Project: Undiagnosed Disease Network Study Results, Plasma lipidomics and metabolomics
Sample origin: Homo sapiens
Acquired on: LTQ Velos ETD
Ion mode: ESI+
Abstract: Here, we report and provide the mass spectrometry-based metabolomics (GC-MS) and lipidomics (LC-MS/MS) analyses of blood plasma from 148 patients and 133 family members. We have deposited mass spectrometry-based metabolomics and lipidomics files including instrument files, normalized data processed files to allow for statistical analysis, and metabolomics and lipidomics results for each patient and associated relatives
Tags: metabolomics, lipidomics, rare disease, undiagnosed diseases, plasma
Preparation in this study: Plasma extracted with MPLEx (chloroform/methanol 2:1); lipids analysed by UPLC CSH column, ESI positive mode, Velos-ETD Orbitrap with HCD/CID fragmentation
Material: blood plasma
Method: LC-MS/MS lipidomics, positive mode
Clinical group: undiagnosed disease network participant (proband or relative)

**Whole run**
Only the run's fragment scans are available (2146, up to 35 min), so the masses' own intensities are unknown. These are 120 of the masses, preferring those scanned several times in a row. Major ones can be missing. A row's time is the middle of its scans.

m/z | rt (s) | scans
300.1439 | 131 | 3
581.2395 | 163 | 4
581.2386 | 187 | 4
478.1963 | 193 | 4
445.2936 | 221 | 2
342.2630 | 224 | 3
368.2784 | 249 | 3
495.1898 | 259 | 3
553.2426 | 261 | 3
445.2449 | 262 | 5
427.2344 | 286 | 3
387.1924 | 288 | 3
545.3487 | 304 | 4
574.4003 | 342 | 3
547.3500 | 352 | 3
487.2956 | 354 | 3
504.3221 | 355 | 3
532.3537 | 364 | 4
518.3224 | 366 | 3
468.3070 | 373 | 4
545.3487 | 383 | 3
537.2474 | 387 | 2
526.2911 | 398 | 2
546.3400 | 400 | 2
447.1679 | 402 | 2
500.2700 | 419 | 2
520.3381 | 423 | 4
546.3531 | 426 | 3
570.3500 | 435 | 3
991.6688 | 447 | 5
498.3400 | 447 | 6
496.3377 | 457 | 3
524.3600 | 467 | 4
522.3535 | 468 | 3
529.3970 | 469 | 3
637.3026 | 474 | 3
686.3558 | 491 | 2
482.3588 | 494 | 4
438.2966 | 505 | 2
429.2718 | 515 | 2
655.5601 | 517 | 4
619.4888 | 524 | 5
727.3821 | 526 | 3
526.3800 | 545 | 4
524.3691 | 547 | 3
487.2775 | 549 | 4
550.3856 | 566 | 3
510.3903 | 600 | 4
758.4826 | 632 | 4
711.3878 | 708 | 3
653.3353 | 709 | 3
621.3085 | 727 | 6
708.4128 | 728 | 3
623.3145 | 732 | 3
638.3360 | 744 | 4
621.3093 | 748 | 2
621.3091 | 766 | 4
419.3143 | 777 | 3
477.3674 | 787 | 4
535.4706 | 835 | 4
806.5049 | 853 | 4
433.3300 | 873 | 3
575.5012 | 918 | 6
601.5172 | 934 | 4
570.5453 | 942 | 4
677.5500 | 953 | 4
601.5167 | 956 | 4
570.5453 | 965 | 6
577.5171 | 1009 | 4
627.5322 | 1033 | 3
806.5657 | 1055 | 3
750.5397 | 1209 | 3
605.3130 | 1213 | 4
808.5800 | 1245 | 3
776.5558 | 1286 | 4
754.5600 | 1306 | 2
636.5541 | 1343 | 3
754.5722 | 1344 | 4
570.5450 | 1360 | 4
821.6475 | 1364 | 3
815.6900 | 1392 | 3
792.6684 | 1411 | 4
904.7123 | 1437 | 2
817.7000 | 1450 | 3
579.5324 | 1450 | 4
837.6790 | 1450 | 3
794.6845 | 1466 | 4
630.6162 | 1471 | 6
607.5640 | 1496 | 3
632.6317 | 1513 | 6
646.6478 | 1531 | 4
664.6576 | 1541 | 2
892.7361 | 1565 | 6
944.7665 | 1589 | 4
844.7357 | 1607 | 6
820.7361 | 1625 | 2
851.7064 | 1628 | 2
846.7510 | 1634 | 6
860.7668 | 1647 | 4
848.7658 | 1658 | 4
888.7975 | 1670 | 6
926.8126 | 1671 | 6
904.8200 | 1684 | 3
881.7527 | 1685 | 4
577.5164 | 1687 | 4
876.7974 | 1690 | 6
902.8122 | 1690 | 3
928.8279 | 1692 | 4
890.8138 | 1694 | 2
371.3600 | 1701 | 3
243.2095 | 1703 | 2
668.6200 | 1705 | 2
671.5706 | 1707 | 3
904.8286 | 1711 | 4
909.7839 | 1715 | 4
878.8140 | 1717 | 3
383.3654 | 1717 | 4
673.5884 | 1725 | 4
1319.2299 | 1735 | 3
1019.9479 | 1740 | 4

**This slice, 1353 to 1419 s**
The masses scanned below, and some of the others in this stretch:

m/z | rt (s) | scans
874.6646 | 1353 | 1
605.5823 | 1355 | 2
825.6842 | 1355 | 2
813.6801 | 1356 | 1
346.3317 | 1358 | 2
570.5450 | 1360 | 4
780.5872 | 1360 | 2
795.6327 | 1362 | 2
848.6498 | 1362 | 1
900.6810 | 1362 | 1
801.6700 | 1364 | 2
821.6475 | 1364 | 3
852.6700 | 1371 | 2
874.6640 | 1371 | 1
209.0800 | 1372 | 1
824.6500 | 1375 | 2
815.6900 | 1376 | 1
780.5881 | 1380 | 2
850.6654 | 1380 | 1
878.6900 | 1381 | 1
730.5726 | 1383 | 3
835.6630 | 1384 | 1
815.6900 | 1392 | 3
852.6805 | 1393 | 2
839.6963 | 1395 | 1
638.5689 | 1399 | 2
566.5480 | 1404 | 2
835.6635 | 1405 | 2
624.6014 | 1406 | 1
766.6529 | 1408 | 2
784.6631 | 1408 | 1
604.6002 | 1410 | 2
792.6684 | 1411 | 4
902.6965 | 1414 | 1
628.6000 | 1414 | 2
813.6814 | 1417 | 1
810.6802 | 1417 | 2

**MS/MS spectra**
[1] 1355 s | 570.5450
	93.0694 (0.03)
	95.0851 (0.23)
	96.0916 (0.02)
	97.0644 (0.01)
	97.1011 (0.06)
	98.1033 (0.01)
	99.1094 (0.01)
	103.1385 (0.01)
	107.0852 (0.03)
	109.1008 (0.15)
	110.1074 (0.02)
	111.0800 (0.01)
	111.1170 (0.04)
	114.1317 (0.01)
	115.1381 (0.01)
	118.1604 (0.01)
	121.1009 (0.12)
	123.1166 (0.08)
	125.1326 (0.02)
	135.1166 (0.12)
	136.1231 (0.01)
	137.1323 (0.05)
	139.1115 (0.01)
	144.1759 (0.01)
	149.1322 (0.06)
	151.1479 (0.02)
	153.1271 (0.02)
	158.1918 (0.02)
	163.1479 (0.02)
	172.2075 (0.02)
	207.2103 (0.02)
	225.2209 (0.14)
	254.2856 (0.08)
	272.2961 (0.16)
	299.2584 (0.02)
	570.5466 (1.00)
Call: Low-mass fragments fit 163.1479 C12H19+, 153.1271 C10H17O+, 151.1479 C11H19+, 149.1322 C11H17+, 139.1115 C9H15O+, 137.1323 C10H17+, 135.1166 C10H15+, 125.1326 C9H17+, 123.1166 C9H15+, 121.1009 C9H13+, 111.1170 C8H15+, 109.1008 C8H13+, 107.0852 C8H11+, 97.1011 C7H13+, 95.0851 C7H11+, 93.0694 C7H9+. Formula: undetermined. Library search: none.

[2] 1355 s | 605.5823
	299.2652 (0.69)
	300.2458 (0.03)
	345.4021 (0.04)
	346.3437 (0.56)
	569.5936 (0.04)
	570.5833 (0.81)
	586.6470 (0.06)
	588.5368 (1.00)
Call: Reads as inorganic or metal-containing ion. This scan alone may not settle the call.

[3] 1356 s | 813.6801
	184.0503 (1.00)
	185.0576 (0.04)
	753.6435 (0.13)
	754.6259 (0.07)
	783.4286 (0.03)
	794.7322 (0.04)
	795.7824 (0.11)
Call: Best ion formula, uncertain: C47H94N2O6P+. This scan alone may not settle the call.

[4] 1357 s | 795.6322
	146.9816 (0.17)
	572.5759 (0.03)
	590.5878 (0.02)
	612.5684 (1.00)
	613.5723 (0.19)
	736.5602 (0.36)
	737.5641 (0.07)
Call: C44H89N2NaO6P+; most likely C44H89N2O6P as [M+Na]+. No structure assigned. Likely class: Sphingolipids.
Annotated peaks:
- 736.5602 = C41H80NNaO6P+
- 146.9816 = C2H5NaO4P+

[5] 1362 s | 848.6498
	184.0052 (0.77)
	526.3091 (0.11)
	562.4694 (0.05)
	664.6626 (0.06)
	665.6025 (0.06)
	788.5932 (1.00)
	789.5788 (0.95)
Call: Lipid PC O-42:6 (C50H90NO7P, [M+H]+); chains and positions are not fixed. This scan alone may not settle the call.
Annotated peaks:
- 789.5788 = C47H82O7P+
- 788.5932 = C47H83NO6P+
- 665.6025 = C49H77+

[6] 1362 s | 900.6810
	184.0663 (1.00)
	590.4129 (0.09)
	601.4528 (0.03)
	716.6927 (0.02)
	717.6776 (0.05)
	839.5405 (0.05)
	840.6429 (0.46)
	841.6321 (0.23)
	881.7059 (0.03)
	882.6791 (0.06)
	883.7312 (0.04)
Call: Best ion formula, uncertain: C54H95NO7P+. This scan alone may not settle the call.

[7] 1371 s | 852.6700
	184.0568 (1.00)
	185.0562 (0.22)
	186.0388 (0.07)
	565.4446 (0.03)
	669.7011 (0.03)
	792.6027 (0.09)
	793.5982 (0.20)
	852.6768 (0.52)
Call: Best ion formula, uncertain: C50H93NO7P+. What was isolated is the M+2 isotope of that ion.

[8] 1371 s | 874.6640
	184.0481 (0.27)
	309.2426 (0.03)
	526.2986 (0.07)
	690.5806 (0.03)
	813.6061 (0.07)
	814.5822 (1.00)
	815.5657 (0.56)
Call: Best ion formula, uncertain: C52H93NO7P+. This scan alone may not settle the call.
Annotated peaks:
- 814.5822 = C49H83O7P+•

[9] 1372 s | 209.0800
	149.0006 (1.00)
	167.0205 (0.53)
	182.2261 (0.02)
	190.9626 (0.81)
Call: Ion formula C11H13O4+; adduct and structure open. This scan alone may not settle the call. Some main peaks are unassigned, so the spectrum may be mixed.

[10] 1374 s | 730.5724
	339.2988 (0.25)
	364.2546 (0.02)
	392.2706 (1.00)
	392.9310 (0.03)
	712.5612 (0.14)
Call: Best ion formula, uncertain: C41H81NO7P+. Likely class: Glycerophospholipids.
Annotated peaks:
- 712.5612 = C41H79NO6P+

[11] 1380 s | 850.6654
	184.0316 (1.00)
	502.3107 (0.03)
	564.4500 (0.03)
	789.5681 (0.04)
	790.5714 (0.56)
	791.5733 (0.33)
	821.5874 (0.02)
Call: Best ion formula, uncertain: C50H93NO7P+.

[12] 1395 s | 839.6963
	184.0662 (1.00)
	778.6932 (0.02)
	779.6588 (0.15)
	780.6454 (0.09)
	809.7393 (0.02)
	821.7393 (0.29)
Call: Best ion formula, uncertain: C49H96N2O6P+. This scan alone may not settle the call.

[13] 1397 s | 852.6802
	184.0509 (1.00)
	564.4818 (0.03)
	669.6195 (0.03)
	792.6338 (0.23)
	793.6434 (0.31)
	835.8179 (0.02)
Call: Best ion formula, uncertain: C50H95NO7P+. This scan alone may not settle the call.
Annotated peaks:
- 793.6434 = C48H90O6P+

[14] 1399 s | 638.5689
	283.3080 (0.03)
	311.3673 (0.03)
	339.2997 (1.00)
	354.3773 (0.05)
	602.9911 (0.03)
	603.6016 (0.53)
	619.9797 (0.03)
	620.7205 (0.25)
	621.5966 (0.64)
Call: Best ion formula, uncertain: C39H76NO5+. This scan alone may not settle the call. Some main peaks are unassigned, so the spectrum may be mixed.

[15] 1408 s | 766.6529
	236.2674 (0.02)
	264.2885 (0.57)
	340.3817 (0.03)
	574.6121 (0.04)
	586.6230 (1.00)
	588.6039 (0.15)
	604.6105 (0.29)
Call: Ion formula C46H88NO7+; adduct and structure open. This scan alone may not settle the call.

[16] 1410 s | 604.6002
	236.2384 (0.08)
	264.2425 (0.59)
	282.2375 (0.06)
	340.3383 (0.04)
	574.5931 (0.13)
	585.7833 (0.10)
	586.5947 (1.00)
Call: Ion formula C40H78NO2+; adduct and structure open. This scan alone may not settle the call.

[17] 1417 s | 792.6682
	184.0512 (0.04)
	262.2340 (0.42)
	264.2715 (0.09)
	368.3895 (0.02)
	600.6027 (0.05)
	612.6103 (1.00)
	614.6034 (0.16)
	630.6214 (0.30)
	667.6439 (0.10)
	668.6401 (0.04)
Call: Best ion formula, uncertain: C48H90NO7+.

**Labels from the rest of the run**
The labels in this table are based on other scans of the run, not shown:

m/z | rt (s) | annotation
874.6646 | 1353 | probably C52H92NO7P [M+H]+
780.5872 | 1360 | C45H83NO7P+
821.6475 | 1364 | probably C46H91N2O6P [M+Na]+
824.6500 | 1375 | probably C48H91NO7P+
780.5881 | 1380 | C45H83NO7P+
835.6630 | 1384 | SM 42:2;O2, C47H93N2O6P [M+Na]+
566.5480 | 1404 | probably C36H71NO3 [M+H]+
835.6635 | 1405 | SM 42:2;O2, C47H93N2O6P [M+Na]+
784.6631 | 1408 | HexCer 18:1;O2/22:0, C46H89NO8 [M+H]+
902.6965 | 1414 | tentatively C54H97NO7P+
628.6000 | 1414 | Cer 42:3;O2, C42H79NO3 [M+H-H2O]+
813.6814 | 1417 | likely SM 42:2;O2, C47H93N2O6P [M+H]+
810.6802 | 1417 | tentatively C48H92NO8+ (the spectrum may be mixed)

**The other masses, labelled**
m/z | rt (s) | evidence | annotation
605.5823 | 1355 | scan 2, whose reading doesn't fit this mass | unknown
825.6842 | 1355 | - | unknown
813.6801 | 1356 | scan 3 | tentatively C47H94N2O6P+
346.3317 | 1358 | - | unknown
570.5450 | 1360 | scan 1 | unknown
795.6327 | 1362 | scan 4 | probably C44H89N2O6P [M+Na]+
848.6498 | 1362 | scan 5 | likely PC O-42:6, C50H90NO7P [M+H]+
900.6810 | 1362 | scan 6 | tentatively C54H95NO7P+
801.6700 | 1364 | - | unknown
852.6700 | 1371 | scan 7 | perhaps an isotope peak of C50H93NO7P+
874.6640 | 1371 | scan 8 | tentatively C52H93NO7P+
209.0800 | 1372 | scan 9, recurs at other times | probably C11H13O4+ (the spectrum may be mixed) (perhaps background, or a peak's tail)
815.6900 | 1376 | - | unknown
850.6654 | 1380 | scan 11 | tentatively C50H93NO7P+
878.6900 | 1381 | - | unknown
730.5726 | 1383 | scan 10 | tentatively C41H81NO7P+
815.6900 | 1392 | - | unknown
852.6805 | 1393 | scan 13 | tentatively C50H95NO7P+
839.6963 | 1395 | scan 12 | tentatively C49H96N2O6P+
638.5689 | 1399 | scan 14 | tentatively C39H76NO5+ (the spectrum may be mixed)
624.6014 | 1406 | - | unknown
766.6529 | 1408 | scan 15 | probably C46H88NO7+
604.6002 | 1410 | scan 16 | probably C40H78NO2+
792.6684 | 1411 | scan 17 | tentatively C48H90NO7+